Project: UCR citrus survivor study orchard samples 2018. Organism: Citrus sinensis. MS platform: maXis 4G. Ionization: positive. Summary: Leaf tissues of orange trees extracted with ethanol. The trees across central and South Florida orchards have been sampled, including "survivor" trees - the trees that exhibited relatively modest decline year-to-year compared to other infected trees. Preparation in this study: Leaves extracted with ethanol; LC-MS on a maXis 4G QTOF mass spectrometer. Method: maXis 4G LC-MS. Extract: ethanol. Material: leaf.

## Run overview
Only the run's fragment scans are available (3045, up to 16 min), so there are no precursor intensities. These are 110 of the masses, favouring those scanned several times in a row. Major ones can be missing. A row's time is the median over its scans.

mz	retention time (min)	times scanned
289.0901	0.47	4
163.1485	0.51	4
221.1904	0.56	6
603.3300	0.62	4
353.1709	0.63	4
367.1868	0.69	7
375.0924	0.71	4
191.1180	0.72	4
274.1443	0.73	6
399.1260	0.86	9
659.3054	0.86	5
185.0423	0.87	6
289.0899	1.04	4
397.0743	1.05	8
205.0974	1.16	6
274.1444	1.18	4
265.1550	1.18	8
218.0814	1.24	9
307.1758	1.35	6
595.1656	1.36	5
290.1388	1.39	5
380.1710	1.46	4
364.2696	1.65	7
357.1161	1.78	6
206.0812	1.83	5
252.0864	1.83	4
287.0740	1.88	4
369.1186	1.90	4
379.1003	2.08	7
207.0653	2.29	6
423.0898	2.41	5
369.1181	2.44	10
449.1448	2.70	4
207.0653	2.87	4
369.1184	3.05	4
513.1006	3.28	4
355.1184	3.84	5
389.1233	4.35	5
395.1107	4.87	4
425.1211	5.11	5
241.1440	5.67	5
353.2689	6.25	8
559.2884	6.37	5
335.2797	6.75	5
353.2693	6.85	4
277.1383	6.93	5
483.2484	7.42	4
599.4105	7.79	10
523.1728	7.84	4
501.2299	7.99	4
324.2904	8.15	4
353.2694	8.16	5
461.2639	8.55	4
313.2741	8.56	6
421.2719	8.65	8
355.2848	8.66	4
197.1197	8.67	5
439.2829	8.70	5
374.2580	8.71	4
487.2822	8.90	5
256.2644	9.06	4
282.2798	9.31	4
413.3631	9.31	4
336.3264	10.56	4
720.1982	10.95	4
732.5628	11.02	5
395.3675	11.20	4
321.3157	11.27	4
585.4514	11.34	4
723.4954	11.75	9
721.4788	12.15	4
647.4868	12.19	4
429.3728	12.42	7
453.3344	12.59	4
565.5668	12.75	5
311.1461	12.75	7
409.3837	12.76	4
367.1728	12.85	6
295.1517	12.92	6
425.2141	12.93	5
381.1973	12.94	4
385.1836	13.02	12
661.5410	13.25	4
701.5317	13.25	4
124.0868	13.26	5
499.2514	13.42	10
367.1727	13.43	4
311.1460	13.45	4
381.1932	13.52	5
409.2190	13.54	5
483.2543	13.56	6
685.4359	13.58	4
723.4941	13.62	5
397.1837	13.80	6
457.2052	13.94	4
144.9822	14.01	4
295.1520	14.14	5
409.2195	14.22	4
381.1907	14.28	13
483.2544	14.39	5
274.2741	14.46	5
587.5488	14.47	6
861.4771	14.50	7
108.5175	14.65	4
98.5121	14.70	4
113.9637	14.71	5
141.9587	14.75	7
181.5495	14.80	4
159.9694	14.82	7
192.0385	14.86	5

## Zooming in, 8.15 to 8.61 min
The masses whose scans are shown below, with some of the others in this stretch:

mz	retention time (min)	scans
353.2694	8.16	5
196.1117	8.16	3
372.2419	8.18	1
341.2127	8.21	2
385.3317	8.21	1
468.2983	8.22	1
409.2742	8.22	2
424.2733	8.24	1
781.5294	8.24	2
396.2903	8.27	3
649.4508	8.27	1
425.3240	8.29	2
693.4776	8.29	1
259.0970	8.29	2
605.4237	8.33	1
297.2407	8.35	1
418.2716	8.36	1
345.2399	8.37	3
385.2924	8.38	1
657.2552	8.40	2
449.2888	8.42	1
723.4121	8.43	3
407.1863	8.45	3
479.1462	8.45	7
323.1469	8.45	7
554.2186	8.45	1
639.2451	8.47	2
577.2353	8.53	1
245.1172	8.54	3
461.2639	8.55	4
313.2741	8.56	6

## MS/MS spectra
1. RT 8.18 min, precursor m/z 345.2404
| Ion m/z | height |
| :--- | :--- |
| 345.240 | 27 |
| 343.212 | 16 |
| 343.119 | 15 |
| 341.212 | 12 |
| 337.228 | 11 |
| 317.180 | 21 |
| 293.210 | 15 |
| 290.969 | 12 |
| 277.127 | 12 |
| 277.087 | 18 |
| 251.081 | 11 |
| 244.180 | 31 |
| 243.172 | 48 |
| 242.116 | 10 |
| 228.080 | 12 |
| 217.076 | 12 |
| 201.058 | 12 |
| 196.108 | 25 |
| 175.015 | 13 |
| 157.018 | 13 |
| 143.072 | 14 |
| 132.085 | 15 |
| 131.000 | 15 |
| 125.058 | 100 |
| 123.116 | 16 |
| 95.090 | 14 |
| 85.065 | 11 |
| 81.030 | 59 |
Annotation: Best ion formula, uncertain: C20H34NaO3+.

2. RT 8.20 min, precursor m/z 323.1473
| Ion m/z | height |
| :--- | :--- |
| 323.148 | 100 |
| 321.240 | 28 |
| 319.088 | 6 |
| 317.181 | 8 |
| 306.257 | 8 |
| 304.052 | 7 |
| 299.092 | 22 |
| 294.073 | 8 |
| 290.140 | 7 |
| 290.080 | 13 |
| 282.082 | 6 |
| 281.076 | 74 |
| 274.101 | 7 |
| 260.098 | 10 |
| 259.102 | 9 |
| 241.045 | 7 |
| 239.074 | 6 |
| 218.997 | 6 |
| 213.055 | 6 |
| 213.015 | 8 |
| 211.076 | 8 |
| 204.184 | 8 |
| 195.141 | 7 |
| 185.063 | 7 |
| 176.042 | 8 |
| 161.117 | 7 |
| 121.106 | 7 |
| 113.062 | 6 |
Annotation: Small ions: 161.117 C8H17O3+.

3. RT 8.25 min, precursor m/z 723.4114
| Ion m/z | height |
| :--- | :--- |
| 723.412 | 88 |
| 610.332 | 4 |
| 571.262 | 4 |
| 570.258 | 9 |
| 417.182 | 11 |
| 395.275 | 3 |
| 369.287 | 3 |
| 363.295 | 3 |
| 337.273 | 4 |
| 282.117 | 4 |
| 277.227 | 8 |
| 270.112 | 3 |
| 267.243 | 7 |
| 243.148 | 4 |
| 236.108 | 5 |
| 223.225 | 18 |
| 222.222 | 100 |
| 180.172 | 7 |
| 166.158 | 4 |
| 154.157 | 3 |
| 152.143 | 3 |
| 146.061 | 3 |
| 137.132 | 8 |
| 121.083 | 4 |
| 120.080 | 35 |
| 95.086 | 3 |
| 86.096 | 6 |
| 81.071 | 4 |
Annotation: Small ions: 137.132 C10H17+, 120.080 C8H10N+, 86.096 C5H12N+.

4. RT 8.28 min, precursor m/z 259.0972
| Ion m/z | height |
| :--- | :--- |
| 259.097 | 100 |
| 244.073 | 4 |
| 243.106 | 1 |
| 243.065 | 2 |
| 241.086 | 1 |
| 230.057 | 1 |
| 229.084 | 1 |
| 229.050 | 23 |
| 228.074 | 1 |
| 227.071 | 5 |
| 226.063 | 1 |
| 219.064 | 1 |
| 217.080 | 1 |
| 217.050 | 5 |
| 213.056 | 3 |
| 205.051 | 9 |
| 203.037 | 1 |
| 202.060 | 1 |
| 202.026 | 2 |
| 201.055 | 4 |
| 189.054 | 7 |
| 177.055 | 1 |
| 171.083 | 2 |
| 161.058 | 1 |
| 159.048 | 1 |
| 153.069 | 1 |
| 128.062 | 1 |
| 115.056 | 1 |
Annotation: Ion C15H15O4+, likely [M+H]+ of C15H14O4; structure open.
Ranked candidates for C15H14O4 [M+H]+:
- Xanthoxyletin, COc1c2c(cc3oc(=O)ccc13)OC(C)(C)C=C2 0.24
- 5-Methoxyseselin, COc1cc2c(c3oc(=O)ccc13)C=CC(C)(C)O2 0.07
- something else 0.69
Peak assignments:
- 189.054 = C11H9O3+ (C4H6O lost)
- 201.055 = C12H9O3+ (C3H6O lost)
- 202.026 = C11H6O4+•
- 217.050 = C12H9O4+ (C3H6 lost)
- 219.064 = C12H11O4+ (C3H4 lost)
- 227.071 = C14H11O3+ (CH4O lost)
- 229.050 = C13H9O4+ (C2H6 lost)
- 241.086 = C15H13O3+ (H2O lost)
- 243.065 = C14H11O4+ (CH4 lost)
- 244.073 = C14H12O4+•
- 259.097 = C15H15O4+ precursor

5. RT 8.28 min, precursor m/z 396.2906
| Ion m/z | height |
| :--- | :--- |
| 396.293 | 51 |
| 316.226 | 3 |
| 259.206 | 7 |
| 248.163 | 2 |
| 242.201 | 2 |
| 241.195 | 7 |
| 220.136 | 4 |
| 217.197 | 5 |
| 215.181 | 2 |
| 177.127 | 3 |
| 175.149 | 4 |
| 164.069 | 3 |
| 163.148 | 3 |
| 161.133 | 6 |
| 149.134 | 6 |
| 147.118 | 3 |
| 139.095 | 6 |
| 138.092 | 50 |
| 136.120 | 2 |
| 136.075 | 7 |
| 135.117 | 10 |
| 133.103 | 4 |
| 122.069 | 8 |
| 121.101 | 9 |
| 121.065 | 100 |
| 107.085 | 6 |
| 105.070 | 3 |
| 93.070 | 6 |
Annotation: Small ions: 161.133 C12H17+, 136.075 C8H10NO+, 135.117 C10H15+, 121.101 C9H13+, 121.065 C8H9O+, 93.070 C7H9+.

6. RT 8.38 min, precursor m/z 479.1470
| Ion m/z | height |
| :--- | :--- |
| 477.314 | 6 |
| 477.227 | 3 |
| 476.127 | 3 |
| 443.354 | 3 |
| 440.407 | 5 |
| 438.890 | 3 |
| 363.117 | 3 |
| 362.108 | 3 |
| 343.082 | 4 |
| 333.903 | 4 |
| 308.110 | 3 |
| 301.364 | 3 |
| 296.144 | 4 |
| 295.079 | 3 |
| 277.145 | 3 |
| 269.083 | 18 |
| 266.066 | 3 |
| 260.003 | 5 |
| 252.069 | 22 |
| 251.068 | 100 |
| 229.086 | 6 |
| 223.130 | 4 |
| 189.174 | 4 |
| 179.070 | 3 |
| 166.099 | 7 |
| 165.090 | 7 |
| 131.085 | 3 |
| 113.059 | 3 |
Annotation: Best ion formula, uncertain: C28H24NaO6+. This scan alone may not settle the call.
Peak assignments:
- 229.086 = C14H13O3+
- 251.068 = C14H12NaO3+

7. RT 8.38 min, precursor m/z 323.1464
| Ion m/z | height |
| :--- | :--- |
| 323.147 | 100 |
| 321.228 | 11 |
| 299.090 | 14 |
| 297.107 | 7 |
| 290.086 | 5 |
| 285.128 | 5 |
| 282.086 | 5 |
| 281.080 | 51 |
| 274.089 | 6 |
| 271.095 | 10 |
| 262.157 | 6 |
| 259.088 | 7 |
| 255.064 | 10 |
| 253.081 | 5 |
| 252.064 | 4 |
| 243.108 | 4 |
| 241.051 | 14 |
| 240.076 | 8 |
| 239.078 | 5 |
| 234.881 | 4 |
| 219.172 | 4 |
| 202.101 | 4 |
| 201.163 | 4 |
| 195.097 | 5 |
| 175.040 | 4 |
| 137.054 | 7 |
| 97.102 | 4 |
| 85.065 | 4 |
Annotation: Small ions: 85.065 C5H9O+.

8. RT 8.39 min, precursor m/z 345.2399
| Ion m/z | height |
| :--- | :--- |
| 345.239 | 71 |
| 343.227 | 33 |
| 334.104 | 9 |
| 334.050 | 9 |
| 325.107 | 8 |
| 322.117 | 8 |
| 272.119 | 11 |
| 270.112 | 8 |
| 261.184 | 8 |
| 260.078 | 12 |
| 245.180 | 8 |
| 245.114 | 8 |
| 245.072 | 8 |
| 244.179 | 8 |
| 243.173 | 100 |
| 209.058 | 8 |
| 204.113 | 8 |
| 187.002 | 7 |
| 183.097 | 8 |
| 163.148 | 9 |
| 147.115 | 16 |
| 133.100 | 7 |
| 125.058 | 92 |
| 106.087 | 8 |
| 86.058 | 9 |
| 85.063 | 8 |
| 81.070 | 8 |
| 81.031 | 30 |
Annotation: Best ion formula, uncertain: C20H34NaO3+.

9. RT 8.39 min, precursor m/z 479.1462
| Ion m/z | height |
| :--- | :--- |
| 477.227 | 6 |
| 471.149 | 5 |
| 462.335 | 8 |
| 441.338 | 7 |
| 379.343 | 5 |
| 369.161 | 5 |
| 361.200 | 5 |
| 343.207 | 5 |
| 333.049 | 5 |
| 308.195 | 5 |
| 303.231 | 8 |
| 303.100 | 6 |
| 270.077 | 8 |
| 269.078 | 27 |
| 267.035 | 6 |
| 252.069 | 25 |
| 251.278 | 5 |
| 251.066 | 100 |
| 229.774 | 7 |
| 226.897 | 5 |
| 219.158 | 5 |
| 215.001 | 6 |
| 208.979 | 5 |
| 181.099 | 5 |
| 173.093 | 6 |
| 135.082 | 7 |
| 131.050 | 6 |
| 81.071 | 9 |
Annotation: Best ion formula, uncertain: C28H24NaO6+. This scan alone may not settle the call.

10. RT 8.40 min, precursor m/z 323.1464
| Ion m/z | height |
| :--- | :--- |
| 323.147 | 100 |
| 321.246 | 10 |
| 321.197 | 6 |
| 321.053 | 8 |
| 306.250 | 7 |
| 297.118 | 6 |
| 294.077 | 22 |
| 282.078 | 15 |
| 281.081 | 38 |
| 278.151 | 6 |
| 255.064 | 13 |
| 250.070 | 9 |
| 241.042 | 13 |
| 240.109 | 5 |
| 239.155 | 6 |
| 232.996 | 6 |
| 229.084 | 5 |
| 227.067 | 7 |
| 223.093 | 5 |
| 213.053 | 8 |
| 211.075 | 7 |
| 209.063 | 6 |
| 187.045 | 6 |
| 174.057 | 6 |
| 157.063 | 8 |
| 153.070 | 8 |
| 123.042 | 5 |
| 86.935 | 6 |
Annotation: Small ions: 153.070 C12H9+.

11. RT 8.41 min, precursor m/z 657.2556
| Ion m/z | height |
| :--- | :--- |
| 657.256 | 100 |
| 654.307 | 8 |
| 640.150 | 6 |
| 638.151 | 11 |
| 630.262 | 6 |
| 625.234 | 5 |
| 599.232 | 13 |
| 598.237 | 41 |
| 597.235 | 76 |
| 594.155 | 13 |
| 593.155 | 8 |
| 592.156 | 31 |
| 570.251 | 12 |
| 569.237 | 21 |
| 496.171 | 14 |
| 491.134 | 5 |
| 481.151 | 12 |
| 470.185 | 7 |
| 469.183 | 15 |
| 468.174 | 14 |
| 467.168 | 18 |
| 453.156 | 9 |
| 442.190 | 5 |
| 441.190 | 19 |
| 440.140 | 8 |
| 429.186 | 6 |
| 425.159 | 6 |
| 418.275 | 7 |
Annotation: Best ion formula, uncertain: C35H37N4O9+. This scan alone may not settle the call.

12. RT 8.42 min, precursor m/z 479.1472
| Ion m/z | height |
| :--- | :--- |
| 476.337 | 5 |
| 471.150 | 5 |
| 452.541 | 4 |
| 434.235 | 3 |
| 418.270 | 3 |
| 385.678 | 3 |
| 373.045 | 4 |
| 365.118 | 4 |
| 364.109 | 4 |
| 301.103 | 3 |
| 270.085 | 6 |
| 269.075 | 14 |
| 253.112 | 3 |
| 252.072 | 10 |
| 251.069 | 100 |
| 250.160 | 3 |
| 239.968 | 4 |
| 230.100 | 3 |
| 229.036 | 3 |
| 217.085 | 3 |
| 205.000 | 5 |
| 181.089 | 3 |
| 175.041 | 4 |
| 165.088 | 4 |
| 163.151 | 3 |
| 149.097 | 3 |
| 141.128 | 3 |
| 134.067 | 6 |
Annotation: Best ion formula, uncertain: C28H24NaO6+. This scan alone may not settle the call.

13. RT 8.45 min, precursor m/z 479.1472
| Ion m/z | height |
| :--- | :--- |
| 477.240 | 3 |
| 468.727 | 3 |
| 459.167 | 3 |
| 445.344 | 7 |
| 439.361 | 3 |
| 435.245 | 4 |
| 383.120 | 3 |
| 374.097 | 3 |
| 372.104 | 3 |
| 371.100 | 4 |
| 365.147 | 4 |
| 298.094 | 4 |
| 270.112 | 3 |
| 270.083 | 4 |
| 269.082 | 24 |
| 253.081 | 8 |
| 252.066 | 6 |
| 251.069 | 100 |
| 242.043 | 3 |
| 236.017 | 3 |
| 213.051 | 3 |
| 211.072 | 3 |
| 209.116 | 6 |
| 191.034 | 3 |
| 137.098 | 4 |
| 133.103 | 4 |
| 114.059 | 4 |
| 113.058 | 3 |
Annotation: Best ion formula, uncertain: C28H24NaO6+. This scan alone may not settle the call.
Peak assignments:
- 209.116 = C12H17O3+
- 251.069 = C16H11O3+

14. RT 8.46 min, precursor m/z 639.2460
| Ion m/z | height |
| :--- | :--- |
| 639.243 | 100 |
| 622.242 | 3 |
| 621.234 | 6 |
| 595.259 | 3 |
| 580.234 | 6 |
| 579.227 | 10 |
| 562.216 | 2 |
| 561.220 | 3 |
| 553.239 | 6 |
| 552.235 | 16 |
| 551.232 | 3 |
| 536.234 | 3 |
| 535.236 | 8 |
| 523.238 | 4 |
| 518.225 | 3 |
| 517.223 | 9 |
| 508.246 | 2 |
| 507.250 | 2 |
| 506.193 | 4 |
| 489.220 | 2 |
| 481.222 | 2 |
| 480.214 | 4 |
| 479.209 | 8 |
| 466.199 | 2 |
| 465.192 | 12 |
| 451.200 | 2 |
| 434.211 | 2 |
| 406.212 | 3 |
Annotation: Ion C35H35N4O8+, likely [M+H]+ of C35H34N4O8; structure open. Likely class: Tetrapyrroles and derivatives.
Peak assignments:
- 406.212 = C24H28N3O3+
- 434.211 = C30H28NO2+
- 451.200 = C29H27N2O3+
- 506.193 = C27H28N3O7+
- 507.250 = C32H33N3O3+•
- 535.236 = C34H33NO5+•
- 562.216 = C30H32N3O8+ (C5H3N lost)
- 621.234 = C35H33N4O7+ (H2O lost)
- 622.242 = C35H34N4O7+•
- 639.243 = C35H35N4O8+ precursor

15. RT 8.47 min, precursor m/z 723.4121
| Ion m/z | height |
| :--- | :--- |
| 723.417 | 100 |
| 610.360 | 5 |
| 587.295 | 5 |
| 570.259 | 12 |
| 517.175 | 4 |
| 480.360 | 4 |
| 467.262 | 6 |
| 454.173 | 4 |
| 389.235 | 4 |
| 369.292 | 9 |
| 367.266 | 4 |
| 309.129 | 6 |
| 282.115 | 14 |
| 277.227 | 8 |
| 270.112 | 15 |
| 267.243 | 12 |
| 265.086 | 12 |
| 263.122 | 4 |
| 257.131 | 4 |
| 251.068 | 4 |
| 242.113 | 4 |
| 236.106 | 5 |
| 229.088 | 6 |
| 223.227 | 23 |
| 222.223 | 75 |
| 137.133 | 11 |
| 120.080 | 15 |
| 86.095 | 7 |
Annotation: Small ions: 120.080 C8H10N+.

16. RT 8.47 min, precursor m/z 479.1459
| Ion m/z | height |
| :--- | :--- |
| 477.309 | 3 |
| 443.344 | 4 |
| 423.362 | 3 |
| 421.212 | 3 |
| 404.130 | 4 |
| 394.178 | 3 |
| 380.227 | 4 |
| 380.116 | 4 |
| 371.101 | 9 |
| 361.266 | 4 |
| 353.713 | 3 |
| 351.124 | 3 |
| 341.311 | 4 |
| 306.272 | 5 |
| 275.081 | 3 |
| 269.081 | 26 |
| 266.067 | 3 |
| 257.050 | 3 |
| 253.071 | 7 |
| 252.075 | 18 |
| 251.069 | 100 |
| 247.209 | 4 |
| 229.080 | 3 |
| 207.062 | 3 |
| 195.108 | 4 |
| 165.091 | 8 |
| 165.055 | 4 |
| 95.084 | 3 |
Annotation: Best ion formula, uncertain: C28H24NaO6+. This scan alone may not settle the call.

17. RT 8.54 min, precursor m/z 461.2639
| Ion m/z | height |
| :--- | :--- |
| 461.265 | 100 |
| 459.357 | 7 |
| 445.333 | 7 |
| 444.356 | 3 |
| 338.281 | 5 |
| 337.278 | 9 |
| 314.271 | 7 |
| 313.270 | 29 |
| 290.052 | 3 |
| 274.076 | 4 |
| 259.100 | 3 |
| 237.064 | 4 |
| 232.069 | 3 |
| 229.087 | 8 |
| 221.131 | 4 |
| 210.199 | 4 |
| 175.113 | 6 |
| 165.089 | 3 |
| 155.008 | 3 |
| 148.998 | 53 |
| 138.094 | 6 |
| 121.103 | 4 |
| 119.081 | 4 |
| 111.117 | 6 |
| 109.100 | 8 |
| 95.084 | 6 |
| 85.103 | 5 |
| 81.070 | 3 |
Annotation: Best ion formula, uncertain: C21H43NaO7P+.

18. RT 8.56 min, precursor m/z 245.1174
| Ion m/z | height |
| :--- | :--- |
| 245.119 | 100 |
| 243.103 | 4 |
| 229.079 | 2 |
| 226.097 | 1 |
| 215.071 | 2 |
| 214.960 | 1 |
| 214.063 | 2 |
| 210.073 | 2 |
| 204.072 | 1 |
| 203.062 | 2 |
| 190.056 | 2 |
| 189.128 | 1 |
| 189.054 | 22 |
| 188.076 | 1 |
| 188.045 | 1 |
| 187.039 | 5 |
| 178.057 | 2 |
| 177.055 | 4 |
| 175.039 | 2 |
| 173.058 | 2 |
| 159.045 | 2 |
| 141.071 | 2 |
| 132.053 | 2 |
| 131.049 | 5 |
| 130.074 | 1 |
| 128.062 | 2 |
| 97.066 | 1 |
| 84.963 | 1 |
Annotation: Neutral losses: C4H8 to 189.054, C5H8 to 177.055. Formula candidates: C15H17O3+ 0.68. Under C15H17O3+: fragments: 189.128 C13H17O+, 189.054 C11H9O3+, 187.039 C11H7O3+, 177.055 C10H9O3+, 175.039 C10H7O3+, 159.045 C10H7O2+, 131.049 C9H7O+. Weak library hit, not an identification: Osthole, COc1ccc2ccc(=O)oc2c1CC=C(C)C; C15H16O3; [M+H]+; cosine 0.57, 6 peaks.

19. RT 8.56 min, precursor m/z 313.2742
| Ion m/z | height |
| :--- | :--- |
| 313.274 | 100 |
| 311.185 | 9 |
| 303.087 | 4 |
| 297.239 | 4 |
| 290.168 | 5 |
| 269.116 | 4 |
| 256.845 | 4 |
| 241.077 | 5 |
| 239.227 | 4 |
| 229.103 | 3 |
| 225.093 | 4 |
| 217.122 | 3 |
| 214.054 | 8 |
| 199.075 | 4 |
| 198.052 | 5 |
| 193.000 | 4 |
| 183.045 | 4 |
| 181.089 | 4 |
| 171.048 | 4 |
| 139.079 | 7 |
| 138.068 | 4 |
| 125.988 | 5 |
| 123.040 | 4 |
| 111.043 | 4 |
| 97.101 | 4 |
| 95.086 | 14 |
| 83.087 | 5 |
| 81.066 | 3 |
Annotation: Best ion formula, uncertain: C19H37O3+.

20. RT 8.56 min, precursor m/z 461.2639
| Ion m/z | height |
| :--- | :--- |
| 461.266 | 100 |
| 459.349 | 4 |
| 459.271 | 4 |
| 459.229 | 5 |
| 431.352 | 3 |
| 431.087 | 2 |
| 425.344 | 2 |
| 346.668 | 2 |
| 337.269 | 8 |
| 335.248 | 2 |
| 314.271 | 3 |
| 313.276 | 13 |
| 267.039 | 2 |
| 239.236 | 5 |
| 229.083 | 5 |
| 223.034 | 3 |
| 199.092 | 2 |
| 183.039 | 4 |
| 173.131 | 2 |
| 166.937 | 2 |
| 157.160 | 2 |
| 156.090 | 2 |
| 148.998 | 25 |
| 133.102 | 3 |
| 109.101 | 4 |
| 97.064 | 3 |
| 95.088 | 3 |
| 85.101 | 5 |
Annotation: Small ions: 109.101 C8H13+, 85.101 C6H13+.

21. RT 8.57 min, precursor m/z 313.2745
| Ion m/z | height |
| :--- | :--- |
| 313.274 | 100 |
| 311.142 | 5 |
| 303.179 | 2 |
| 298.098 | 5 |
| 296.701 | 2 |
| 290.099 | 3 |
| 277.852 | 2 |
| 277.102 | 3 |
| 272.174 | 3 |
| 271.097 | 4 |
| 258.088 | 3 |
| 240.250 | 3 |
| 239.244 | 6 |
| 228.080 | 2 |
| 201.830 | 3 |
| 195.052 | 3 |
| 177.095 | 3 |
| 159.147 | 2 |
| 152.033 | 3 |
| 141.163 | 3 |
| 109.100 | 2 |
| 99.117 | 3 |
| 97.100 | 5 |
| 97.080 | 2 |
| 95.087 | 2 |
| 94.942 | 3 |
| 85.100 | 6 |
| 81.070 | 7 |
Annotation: Best ion formula, uncertain: C19H37O3+.

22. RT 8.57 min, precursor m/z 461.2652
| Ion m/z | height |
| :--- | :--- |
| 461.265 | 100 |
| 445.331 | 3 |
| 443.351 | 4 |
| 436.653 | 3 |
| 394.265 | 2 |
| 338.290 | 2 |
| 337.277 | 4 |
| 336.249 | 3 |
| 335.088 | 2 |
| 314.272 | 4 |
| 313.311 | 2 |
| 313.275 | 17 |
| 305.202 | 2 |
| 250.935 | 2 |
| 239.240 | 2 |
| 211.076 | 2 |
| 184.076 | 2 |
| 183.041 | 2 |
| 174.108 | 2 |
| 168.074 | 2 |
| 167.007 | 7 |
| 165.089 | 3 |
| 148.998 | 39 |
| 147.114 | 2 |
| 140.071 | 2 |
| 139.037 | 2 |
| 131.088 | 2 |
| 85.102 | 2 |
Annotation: Best ion formula, uncertain: C21H43NaO7P+. This scan alone may not settle the call.
Ranked candidates for C21H43O7P [M+Na]+:
- CCCCCCCCCCCCCCCC(=O)OCC(O)COP(=O)(O)OCC 0.15
- CCCCCCCCCCCCCCCC(=O)OCC(O)COP(=O)(OC)OC 0.03
- something else 0.82
Peak assignments:
- 139.037 = C5H8NaO3+
- 148.998 = C2H7NaO4P+
- 165.089 = C8H14NaO2+
- 167.007 = C2H9NaO5P+
- 461.265 = C21H43NaO7P+ precursor

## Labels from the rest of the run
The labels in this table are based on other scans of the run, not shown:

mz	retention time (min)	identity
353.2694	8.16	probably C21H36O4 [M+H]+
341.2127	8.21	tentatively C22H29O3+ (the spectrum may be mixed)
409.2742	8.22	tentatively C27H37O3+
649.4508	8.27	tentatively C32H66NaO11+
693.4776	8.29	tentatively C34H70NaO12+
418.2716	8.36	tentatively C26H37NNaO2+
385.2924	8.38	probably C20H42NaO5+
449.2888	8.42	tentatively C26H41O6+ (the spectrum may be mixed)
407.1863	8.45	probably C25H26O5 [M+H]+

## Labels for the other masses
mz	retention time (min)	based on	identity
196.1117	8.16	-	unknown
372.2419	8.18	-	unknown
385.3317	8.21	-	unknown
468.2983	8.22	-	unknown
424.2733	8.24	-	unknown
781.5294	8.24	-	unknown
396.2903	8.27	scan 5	unknown
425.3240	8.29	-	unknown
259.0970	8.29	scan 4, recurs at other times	probably C15H14O4 [M+H]+ (perhaps background, or a peak's tail)
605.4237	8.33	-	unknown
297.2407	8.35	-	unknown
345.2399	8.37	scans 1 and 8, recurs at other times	tentatively C20H34NaO3+ (perhaps background, or a peak's tail)
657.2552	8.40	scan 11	tentatively C35H37N4O9+
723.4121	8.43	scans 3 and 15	unknown
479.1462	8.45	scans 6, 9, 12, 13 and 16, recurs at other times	tentatively C28H24NaO6+ (perhaps background, or a peak's tail)
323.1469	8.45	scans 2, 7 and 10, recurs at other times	unknown (perhaps background, or a peak's tail)
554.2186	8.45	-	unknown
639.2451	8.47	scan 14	probably C35H34N4O8 [M+H]+
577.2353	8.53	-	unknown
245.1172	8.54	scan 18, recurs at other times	unknown (perhaps background, or a peak's tail)
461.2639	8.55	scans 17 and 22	tentatively C21H43NaO7P+
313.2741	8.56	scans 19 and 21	tentatively C19H37O3+